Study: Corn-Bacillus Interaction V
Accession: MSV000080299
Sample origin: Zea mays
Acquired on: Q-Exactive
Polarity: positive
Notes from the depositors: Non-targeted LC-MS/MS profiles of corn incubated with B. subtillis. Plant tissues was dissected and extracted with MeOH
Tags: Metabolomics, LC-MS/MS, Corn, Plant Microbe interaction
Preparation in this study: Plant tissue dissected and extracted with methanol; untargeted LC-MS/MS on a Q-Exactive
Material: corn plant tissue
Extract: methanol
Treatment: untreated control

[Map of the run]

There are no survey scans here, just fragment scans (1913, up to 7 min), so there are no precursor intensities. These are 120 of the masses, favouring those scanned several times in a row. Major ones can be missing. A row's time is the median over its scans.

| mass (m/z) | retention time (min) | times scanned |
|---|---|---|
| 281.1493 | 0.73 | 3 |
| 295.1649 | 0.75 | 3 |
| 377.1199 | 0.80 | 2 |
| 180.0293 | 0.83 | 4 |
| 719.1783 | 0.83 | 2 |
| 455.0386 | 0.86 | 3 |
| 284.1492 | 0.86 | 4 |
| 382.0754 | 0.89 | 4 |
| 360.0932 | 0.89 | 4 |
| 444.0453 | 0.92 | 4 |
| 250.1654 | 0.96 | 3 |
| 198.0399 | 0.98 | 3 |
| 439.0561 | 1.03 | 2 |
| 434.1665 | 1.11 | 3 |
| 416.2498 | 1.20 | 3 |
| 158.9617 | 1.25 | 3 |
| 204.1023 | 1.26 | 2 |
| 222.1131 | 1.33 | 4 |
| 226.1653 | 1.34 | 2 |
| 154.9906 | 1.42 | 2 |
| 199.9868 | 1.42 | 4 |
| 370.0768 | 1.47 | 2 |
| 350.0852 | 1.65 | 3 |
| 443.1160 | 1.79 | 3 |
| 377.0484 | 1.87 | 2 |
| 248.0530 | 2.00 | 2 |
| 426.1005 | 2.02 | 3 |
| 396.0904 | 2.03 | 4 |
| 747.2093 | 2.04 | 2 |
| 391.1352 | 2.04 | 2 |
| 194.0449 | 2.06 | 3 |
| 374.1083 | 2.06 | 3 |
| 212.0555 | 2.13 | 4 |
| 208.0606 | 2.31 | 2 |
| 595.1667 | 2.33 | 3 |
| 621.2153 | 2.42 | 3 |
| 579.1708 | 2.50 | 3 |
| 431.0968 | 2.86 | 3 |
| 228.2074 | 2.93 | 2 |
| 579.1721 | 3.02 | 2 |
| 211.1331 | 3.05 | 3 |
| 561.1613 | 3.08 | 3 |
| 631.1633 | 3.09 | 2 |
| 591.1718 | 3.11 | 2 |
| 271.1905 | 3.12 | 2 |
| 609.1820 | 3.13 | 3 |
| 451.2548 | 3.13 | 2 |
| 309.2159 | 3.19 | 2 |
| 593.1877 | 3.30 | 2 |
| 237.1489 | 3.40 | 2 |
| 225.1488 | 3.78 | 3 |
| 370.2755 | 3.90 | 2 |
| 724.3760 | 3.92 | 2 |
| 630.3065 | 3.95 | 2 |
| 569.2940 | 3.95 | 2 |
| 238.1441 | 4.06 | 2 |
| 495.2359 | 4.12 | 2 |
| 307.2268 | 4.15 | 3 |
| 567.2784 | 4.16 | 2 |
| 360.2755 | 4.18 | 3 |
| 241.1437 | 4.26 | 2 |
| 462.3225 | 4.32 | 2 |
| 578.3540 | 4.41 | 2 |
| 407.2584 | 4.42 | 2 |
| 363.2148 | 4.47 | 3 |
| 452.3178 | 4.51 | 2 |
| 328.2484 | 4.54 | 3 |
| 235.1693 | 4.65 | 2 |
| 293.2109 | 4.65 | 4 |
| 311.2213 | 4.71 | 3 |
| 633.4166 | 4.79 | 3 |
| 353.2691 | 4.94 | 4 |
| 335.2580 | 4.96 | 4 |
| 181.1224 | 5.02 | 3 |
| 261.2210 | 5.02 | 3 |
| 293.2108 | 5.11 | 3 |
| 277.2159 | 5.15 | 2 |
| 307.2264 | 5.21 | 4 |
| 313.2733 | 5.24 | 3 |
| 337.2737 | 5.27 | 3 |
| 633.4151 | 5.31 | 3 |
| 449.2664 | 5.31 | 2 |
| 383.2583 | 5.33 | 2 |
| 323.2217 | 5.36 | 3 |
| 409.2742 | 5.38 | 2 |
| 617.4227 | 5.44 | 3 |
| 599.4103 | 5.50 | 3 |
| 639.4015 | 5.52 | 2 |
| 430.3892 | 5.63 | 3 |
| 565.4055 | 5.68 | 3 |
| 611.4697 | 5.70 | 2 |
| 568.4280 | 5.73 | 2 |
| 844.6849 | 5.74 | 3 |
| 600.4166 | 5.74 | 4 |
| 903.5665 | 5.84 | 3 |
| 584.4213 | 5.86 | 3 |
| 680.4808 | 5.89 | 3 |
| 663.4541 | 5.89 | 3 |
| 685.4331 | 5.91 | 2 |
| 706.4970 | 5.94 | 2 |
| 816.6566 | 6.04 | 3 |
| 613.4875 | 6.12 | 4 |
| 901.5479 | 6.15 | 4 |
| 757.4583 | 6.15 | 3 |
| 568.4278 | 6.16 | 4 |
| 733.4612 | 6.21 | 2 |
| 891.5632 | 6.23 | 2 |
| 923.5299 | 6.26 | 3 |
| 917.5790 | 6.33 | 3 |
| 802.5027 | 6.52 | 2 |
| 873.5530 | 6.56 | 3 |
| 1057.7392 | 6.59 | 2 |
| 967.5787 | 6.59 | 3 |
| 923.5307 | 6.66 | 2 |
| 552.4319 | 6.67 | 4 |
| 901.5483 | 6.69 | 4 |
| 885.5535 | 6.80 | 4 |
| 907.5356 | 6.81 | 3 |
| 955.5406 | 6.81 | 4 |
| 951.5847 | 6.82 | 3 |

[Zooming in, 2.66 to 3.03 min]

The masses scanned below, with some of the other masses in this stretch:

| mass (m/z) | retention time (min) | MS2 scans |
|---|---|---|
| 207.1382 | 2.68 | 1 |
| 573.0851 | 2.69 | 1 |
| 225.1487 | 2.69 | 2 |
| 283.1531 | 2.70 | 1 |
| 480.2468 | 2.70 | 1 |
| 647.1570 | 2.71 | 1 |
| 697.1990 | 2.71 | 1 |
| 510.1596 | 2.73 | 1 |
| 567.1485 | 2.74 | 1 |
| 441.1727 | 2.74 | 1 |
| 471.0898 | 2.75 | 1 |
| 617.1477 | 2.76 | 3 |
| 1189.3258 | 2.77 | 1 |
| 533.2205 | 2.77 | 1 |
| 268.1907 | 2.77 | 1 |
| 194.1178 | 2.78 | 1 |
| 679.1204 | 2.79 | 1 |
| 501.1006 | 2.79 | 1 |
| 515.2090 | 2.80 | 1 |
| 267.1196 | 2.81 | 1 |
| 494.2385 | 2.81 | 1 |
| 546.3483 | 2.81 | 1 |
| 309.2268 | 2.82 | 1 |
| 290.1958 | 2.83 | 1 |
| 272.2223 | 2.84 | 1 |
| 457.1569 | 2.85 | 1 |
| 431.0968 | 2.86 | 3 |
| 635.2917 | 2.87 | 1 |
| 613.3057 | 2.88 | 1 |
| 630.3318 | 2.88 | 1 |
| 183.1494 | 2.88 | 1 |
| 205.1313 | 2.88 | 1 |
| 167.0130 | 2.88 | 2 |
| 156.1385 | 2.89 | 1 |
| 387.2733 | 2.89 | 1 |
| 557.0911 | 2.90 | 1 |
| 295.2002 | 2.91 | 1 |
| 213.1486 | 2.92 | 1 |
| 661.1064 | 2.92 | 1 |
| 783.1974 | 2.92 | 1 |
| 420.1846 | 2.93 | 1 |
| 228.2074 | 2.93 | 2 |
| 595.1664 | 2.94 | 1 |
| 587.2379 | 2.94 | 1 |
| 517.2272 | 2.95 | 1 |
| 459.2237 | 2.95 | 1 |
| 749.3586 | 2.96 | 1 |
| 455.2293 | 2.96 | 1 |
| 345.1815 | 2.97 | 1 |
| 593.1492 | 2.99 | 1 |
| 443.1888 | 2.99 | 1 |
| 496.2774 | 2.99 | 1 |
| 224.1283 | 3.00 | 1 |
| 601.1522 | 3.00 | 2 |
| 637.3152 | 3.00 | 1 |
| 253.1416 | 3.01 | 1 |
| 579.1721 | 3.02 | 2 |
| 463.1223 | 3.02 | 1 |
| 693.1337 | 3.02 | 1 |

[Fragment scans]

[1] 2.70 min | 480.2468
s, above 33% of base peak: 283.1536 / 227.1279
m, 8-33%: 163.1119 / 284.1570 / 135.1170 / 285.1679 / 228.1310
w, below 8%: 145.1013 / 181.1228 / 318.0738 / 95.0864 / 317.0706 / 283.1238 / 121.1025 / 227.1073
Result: Tentative composition C21H38NO11+. Estimated probability 0.51.
Assigned peaks: 95.0864: C7H11+; 135.1170: C10H15+; 145.1013: C11H13+; 163.1119: C11H15O+; 181.1228: C11H17O2+; 227.1279: C12H19O4+; 283.1536: C15H23O5+

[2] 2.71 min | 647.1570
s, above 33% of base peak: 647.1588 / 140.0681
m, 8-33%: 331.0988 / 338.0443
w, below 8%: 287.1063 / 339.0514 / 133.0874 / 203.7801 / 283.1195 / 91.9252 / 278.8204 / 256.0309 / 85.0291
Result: Ion formula C28H32NaO16+; adduct and structure open. Estimated probability 1.00. Likely class: Flavonoids.
Assigned peaks: 85.0291: C4H5O2+; 287.1063: C20H15O2+; 331.0988: C12H20NaO9+; 339.0514: C18H11O7+; 647.1588: C28H32NaO16+ precursor

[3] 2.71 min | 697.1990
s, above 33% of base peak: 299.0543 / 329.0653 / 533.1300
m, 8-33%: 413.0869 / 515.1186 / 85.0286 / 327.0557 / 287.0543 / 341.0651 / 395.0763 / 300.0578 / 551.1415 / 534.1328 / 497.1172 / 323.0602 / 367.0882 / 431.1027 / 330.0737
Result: Tentative composition C31H37O18+. Estimated probability 0.61.
Assigned peaks: 85.0286: C4H5O2+; 287.0543: C15H11O6+; 299.0543: C16H11O6+; 323.0602: C11H15O11+; 327.0557: C10H15O12+; 329.0653: C17H13O7+; 341.0651: C18H13O7+; 367.0882: C13H19O12+; 395.0763: C21H15O8+; 413.0869: C21H17O9+; 431.1027: C14H23O15+; 515.1186: C25H23O12+; 533.1300: C25H25O13+; 551.1415: C25H27O14+

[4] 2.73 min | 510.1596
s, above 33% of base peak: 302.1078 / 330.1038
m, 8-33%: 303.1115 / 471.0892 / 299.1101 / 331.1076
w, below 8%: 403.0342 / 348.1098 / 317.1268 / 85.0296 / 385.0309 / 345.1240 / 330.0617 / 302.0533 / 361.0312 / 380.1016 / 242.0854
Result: Tentative composition C23H28NO12+. A better scan would help confirm this. Estimated probability 0.67.
Assigned peaks: 302.1078: C9H20NO10+; 330.1038: C10H20NO11+; 348.1098: C17H18NO7+

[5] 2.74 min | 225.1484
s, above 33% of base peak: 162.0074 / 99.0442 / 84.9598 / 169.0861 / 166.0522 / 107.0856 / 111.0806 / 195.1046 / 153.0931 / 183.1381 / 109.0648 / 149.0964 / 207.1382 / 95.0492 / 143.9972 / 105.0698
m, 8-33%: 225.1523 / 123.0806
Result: C13H21O3+; most likely C13H20O3 as [M+H]+. No structure assigned. Estimated probability 0.89.
Assigned peaks: 95.0492: C6H7O+; 99.0442: C5H7O2+; 105.0698: C8H9+; 107.0856: C8H11+; 109.0648: C7H9O+; 111.0806: C7H11O+; 123.0806: C8H11O+; 149.0964: C10H13O+ (loss of C3H8O2); 169.0861: C9H13O3+ (loss of C4H8); 183.1381: C11H19O2+ (loss of C2H2O); 207.1382: C13H19O2+ (loss of H2O)

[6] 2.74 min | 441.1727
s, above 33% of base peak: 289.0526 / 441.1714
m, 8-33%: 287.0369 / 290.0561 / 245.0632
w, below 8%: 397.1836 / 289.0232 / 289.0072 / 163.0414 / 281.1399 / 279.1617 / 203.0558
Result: Tentative composition C19H30NaO10+. This ion alone may not settle the call. Estimated probability 0.72.
Assigned peaks: 245.0632: C8H14NaO7+; 287.0369: C9H12NaO9+; 289.0526: C9H14NaO9+; 397.1836: C18H30NaO8+ (loss of CO2); 441.1714: C19H30NaO10+ precursor

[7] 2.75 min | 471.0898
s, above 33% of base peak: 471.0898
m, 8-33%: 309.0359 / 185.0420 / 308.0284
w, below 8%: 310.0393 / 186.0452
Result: Likely Kaempferol-3-O-glucoside, O=c1c(OC2OC(CO)C(O)C(O)C2O)c(-c2ccc(O)cc2)oc2cc(O)cc(O)c12 or a close isomer (C21H20O11, [M+Na]+). Estimated probability 0.82. Likely class: Flavonoids.
Assigned peaks: 185.0420: C6H10NaO5+; 308.0284: C15H9NaO6+•; 309.0359: C15H10NaO6+; 471.0898: C21H20NaO11+ precursor

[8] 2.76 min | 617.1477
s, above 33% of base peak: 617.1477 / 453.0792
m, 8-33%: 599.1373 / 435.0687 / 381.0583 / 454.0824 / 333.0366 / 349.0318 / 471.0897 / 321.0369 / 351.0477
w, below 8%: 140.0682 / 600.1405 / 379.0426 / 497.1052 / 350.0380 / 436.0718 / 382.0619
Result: Likely 2''-O-rhamnosylisoorietin, CC1OC(OC2C(c3c(O)cc4oc(-c5ccc(O)c(O)c5)cc(=O)c4c3O)OC(CO)C(O)C2O)C(O)C(O)C1O or a close isomer (C27H30O15, [M+Na]+). Estimated probability 0.85.
Assigned peaks: 321.0369: C16H10NaO6+; 333.0366: C17H10NaO6+; 349.0318: C17H10NaO7+; 351.0477: C17H12NaO7+; 379.0426: C18H12NaO8+; 381.0583: C18H14NaO8+; 435.0687: C21H16NaO9+; 453.0792: C21H18NaO10+; 471.0897: C21H20NaO11+; 497.1052: C23H22NaO11+; 599.1373: C27H28NaO14+ (loss of H2O); 617.1477: C27H30NaO15+ precursor
Chance of each structure for C27H30O15 [M+Na]+: 2''-O-rhamnosylisoorietin, CC1OC(OC2C(c3c(O)cc4oc(-c5ccc(O)c(O)c5)cc(=O)c4c3O)OC(CO)C(O)C2O)C(O)C(O)C1O, p=0.33; Orientin 2''-O-rhamnoside, CC1OC(OC2C(c3c(O)cc(O)c4c(=O)cc(-c5ccc(O)c(O)c5)oc34)OC(CO)C(O)C2O)C(O)C(O)C1O, p=0.04; none of these, p=0.63

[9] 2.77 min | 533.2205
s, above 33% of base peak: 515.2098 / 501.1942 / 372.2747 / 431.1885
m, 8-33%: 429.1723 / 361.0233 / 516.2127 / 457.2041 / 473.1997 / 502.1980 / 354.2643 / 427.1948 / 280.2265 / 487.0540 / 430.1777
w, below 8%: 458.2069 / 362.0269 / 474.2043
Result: C22H38NaO13+; most likely C22H38O13 as [M+Na]+. No structure assigned. Estimated probability 0.90.
Assigned peaks: 429.1723: C18H30NaO10+; 431.1885: C18H32NaO10+; 457.2041: C20H34NaO10+ (loss of C2H4O3); 473.1997: C20H34NaO11+ (loss of C2H4O2); 501.1942: C21H34NaO12+ (loss of CH4O); 515.2098: C22H36NaO12+ (loss of H2O)

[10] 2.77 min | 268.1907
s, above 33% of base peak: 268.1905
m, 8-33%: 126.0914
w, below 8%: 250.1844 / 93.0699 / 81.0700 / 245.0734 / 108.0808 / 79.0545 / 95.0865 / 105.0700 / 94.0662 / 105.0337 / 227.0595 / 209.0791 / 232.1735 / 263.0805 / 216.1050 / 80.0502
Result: Ion formula C15H26NO3+; adduct and structure open.

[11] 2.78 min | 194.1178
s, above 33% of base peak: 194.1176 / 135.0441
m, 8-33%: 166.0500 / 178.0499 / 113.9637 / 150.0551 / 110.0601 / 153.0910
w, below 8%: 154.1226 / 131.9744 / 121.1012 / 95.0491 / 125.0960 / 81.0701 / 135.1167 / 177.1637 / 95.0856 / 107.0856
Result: Tentative composition C11H16NO2+. Estimated probability 0.79.
Assigned peaks: 81.0701: C6H9+; 95.0491: C6H7O+ (loss of C5H9NO); 95.0856: C7H11+ (loss of C4H5NO2); 107.0856: C8H11+ (loss of C3H5NO2); 110.0601: C6H8NO+ (loss of C5H8O); 125.0960: C8H13O+ (loss of C3H3NO); 135.0441: C8H7O2+ (loss of C3H9N); 135.1167: C10H15+ (loss of CHNO2); 150.0551: C8H8NO2+ (loss of C3H8); 153.0910: C9H13O2+ (loss of C2H3N); 194.1176: C11H16NO2+ precursor

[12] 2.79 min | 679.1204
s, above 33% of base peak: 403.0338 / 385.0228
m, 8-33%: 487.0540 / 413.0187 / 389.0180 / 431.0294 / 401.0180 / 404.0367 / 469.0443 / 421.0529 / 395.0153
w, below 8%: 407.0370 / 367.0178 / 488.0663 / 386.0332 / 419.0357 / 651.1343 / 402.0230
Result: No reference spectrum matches. Tentative formulas, best first: C35H23N2O13+, score 0.09.

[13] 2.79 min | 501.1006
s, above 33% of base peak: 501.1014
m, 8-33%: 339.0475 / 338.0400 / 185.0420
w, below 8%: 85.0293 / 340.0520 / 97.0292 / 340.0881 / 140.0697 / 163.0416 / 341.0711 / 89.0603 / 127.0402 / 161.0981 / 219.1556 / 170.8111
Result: Tentatively Isorhamnetin-3-O-glucoside, COc1cc(-c2oc3cc(O)cc(O)c3c(=O)c2OC2OC(CO)C(O)C(O)C2O)ccc1O or a related isomer (C22H22O12, [M+Na]+). Estimated probability 0.62. Likely class: Flavonoids.
Assigned peaks: 85.0293: C4H5O2+; 89.0603: C4H9O2+; 97.0292: C5H5O2+; 185.0420: C6H10NaO5+; 338.0400: C16H11NaO7+•; 339.0475: C16H12NaO7+; 501.1014: C22H22NaO12+ precursor

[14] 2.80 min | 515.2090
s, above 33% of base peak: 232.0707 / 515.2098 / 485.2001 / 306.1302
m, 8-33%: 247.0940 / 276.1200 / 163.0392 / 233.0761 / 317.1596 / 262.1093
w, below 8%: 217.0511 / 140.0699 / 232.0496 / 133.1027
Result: Tentative composition C22H36NaO12+. This ion alone may not settle the call. Estimated probability 0.75.
Assigned peaks: 163.0392: C9H7O3+; 232.0707: C11H13NaO4+•; 247.0940: C12H16NaO4+; 317.1596: C15H25O7+; 485.2001: C21H34NaO11+ (loss of CH2O); 515.2098: C22H36NaO12+ precursor

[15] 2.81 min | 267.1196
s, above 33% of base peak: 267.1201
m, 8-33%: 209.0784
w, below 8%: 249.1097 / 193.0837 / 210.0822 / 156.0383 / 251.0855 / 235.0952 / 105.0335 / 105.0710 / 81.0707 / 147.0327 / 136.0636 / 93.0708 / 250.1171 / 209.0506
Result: Tentative composition C12H20NaO5+. Estimated probability 0.89.
Assigned peaks: 105.0335: C7H5O+; 193.0837: C9H14NaO3+ (loss of C3H6O2); 209.0784: C9H14NaO4+ (loss of C3H6O); 235.0952: C11H16NaO4+ (loss of CH4O); 249.1097: C12H18NaO4+ (loss of H2O); 267.1201: C12H20NaO5+ precursor

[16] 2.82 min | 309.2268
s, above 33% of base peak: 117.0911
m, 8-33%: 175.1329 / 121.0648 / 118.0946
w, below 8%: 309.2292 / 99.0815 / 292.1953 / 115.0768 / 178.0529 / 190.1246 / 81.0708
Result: Tentatively PPG (5), CC(O)COC(C)COC(C)COC(C)COC(C)CO or a related isomer (C15H32O6, [M+H]+). Estimated probability 0.51. Likely class: Organooxygen compounds.
Assigned peaks: 81.0708: C6H9+; 117.0911: C6H13O2+; 121.0648: C8H9O+; 175.1329: C9H19O3+; 309.2292: C15H33O6+ precursor
Chance of each structure for C15H32O6 [M+H]+: PPG (5), CC(O)COC(C)COC(C)COC(C)COC(C)CO, p=0.24; OCCCOCCCOCCCOCCCOCCCO, p=0.09; CC(O)COCC(C)OC(C)COCC(C)OC(C)CO, p=0.03; none of these, p=0.64

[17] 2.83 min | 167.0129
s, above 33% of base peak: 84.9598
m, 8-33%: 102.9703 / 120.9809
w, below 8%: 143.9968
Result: Probably not a sample metabolite as such: calcium adduct ion, CaC5H7N2O2+. Estimated probability 0.89.

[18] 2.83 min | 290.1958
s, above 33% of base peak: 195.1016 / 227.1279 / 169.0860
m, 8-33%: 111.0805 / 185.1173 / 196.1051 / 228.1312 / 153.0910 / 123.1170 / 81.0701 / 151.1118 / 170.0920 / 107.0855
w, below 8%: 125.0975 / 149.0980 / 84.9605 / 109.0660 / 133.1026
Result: Tentative composition C14H28NO5+. Estimated probability 0.56.
Assigned peaks: 81.0701: C6H9+; 107.0855: C8H11+; 111.0805: C7H11O+; 123.1170: C9H15+; 151.1118: C10H15O+; 153.0910: C9H13O2+; 185.1173: C10H17O3+; 195.1016: C11H15O3+; 227.1279: C12H19O4+

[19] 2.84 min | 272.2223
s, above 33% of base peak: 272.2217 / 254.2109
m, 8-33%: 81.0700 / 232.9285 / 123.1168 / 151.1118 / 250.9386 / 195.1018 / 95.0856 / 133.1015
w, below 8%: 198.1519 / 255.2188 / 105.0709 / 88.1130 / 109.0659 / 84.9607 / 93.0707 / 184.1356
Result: Ion formula C15H30NO3+; adduct and structure open. Estimated probability 0.97.
Assigned peaks: 81.0700: C6H9+; 93.0707: C7H9+; 95.0856: C7H11+; 105.0709: C8H9+; 123.1168: C9H15+; 133.1015: C10H13+; 254.2109: C15H28NO2+ (loss of H2O); 272.2217: C15H30NO3+ precursor

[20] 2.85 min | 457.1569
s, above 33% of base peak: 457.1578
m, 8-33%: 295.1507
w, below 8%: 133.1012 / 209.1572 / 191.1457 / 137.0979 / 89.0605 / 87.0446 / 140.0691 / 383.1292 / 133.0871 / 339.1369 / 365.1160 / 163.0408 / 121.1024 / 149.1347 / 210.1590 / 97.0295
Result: Tentative composition C21H26N2NaO8+. This ion alone may not settle the call.

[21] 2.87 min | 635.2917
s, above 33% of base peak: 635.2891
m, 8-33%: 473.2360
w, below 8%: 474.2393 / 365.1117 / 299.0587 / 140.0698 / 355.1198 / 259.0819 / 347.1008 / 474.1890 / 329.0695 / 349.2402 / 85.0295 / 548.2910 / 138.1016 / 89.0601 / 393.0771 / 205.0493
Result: C27H48NaO15+; most likely C27H48O15 as [M+Na]+. No structure assigned. This ion alone may not settle the call. Estimated probability 0.78.
Assigned peaks: 89.0601: C4H9O2+; 259.0819: C11H15O7+; 299.0587: C7H16NaO11+; 329.0695: C8H18NaO12+; 355.1198: C11H24NaO11+; 473.2360: C21H38NaO10+; 635.2891: C27H48NaO15+ precursor

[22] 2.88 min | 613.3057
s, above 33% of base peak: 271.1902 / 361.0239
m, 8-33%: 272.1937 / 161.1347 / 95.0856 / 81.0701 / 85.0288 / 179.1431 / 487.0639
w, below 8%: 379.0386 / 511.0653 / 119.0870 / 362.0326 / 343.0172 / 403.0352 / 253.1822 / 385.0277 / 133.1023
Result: C27H49O15+; most likely C27H48O15 as [M+H]+. No structure assigned. Estimated probability 0.82.
Assigned peaks: 81.0701: C6H9+; 85.0288: C4H5O2+; 95.0856: C7H11+; 179.1431: C12H19O+; 271.1902: C15H27O4+; 361.0239: C9H13O15+

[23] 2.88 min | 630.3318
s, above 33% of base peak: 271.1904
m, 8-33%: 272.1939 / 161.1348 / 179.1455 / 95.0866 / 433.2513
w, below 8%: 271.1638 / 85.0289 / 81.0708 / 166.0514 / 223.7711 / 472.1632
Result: Elutes with scan 22, and together they fit one molecule, C27H48O15, as [M+H]+ there and [M+NH4]+ here. That would make the ion C27H52NO15+.
Assigned peaks: 85.0289: C4H5O2+; 95.0866: C7H11+; 271.1904: C15H27O4+

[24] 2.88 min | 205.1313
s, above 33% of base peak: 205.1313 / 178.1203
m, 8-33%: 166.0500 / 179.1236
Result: Tentative composition C10H18N2NaO+. Estimated probability 0.84.
Assigned peaks: 178.1203: C9H17NNaO+ (loss of HCN); 205.1313: C10H18N2NaO+ precursor

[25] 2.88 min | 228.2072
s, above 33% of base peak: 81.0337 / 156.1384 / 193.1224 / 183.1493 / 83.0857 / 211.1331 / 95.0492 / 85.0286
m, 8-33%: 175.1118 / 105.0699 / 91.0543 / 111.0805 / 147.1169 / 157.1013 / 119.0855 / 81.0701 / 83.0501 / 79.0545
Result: Tentative composition C12H26N3O+. A better scan would help confirm this. Estimated probability 0.82.
Assigned peaks: 79.0545: C6H7+; 81.0337: C5H5O+; 81.0701: C6H9+; 83.0501: C5H7O+; 83.0857: C6H11+; 91.0543: C7H7+; 95.0492: C6H7O+; 105.0699: C8H9+; 111.0805: C7H11O+; 119.0855: C9H11+; 156.1384: C9H18NO+ (loss of C3H8N2); 183.1493: C10H19N2O+ (loss of C2H7N)

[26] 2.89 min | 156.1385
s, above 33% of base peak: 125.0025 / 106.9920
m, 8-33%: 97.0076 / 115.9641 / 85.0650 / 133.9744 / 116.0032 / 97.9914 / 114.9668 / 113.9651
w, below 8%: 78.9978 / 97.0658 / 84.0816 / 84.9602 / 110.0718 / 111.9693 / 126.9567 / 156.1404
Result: Ion formula C9H18NO+; adduct and structure open. Possibly formed in the source. Much of the strong signal is not assigned to this ion.

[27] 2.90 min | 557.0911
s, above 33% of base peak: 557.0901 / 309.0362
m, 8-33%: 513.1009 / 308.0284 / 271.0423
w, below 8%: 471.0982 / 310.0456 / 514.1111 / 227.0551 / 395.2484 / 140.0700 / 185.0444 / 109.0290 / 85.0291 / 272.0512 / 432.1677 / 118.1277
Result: C24H22NaO14+; most likely C24H22O14 as [M+Na]+. No structure assigned. Estimated probability 0.97. Likely class: Flavonoids.
Assigned peaks: 85.0291: C4H5O2+; 109.0290: C6H5O2+; 185.0444: C8H9O5+; 227.0551: C10H11O6+; 271.0423: C9H12NaO8+; 308.0284: C15H9NaO6+•; 309.0362: C15H10NaO6+; 310.0456: C15H11NaO6+•; 513.1009: C23H22NaO12+ (loss of CO2); 557.0901: C24H22NaO14+ precursor
Chance of each structure for C24H22O14 [M+Na]+: UNII-Y21Y84KXUM, O=C(O)CC(=O)OCC1OC(Oc2c(-c3ccc(O)cc3)oc3cc(O)cc(O)c3c2=O)C(O)C(O)C1O, p=0.49; O=C(O)CC(=O)OC1C(O)C(CO)OC(Oc2c(-c3ccc(O)cc3)oc3cc(O)cc(O)c3c2=O)C1O, p=0.13; O=C(O)CC(=O)OC1C(CO)OC(Oc2c(-c3ccc(O)cc3)oc3cc(O)cc(O)c3c2=O)C(O)C1O, p=0.11; none of these, p=0.27

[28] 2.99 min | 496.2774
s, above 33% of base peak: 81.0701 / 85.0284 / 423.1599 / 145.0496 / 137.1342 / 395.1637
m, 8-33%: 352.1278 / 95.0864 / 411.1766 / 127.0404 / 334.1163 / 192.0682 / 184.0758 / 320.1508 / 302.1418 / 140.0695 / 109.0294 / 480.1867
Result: C22H42NO11+; most likely C22H38O11 as [M+NH4]+. No structure assigned. Estimated probability 0.98.
Assigned peaks: 81.0701: C6H9+; 85.0284: C4H5O2+; 95.0864: C7H11+; 109.0294: C6H5O2+; 145.0496: C6H9O4+; 184.0758: C12H10NO+

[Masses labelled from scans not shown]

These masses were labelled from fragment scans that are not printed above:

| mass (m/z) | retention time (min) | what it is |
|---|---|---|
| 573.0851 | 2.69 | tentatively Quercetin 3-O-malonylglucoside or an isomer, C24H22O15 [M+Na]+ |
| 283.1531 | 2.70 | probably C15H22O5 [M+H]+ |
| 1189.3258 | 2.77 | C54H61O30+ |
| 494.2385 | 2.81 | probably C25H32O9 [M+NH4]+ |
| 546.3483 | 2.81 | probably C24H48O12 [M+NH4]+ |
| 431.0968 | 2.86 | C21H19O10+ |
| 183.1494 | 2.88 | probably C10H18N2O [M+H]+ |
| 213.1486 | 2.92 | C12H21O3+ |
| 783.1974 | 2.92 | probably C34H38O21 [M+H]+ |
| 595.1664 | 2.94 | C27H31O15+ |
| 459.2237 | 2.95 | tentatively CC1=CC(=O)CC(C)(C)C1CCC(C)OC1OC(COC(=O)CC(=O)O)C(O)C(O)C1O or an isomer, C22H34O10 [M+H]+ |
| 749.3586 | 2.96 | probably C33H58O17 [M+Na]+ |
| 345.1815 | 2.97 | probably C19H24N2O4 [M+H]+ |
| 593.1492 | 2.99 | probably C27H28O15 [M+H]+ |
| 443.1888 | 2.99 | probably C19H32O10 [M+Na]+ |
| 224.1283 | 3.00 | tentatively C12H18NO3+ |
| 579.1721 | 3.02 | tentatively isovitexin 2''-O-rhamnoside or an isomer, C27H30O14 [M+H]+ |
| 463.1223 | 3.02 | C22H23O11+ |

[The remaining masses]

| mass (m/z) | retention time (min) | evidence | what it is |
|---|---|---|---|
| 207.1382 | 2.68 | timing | probably [M+H-H2O]+ of the molecule that gives 225.1487 (C13H20O3) |
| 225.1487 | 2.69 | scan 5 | probably C13H20O3 [M+H]+ |
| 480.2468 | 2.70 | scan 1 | tentatively C21H38NO11+ |
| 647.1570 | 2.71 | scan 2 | C28H32NaO16+ |
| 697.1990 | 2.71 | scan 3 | tentatively C31H37O18+ |
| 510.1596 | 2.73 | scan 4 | tentatively C23H28NO12+ |
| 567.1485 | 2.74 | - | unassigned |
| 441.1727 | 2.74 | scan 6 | tentatively C19H30NaO10+ |
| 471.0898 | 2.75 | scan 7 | likely Kaempferol-3-O-glucoside or an isomer, C21H20O11 [M+Na]+ |
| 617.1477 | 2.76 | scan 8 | likely 2''-O-rhamnosylisoorietin or an isomer, C27H30O15 [M+Na]+ |
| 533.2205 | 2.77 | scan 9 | probably C22H38O13 [M+Na]+ |
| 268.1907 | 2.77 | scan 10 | probably C15H26NO3+ |
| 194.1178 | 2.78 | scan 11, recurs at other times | tentatively C11H16NO2+ (perhaps background, or a peak's tail) |
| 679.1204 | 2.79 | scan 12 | unassigned |
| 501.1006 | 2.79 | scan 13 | tentatively Isorhamnetin-3-O-glucoside or an isomer, C22H22O12 [M+Na]+ |
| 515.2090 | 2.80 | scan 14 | tentatively C22H36NaO12+ |
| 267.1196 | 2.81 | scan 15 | tentatively C12H20NaO5+ |
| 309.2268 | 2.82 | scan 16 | tentatively PPG (5) or an isomer, C15H32O6 [M+H]+, usually a lab contaminant |
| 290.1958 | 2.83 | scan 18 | tentatively C14H28NO5+ |
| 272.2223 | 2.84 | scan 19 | C15H30NO3+ |
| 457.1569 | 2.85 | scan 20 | tentatively C21H26N2NaO8+ |
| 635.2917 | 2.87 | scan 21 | probably C27H48O15 [M+Na]+ |
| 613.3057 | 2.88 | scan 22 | probably C27H48O15 [M+H]+ |
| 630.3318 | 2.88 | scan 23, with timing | probably [M+NH4]+ of the molecule that gives 613.3057 (C27H48O15) |
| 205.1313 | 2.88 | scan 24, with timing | probably [M+Na]+ of the molecule that gives 183.1494 (C10H18N2O) |
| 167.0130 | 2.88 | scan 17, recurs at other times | probably a calcium adduct ion (perhaps background, or a peak's tail) |
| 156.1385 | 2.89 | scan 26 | probably C9H18NO+ (the spectrum may be mixed) |
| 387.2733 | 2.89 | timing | probably [2M+Na]+ of the molecule that gives 183.1494 (C10H18N2O) |
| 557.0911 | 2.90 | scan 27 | probably C24H22O14 [M+Na]+ |
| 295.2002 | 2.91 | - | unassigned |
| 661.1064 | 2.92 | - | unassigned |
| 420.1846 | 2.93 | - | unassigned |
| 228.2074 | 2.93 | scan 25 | tentatively C12H26N3O+ |
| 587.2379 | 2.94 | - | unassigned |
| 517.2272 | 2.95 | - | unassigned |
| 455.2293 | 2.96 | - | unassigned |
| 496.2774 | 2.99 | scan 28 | probably C22H38O11 [M+NH4]+ |
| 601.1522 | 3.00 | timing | probably [M+Na]+ of the molecule that gives 579.1721 (tentatively isovitexin 2''-O-rhamnoside or an isomer) |
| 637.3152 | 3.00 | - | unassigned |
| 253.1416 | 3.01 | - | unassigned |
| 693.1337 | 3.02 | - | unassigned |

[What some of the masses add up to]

- At 2.69 min, 2 masses probably come from one molecule, C13H20O3: 225.1487 [M+H]+ and 207.1382 [M+H-H2O]+.
- At 2.88 min, 2 masses probably come from one molecule, C27H48O15: 613.3057 [M+H]+ and 630.3318 [M+NH4]+.
- At 2.88 min, 3 masses probably come from one molecule, C10H18N2O: 183.1494 [M+H]+, 205.1313 [M+Na]+ and 387.2733 [2M+Na]+.
- At 3.02 min, 2 masses probably come from one molecule, tentatively isovitexin 2''-O-rhamnoside or an isomer (C27H30O14): 579.1721 [M+H]+ and 601.1522 [M+Na]+.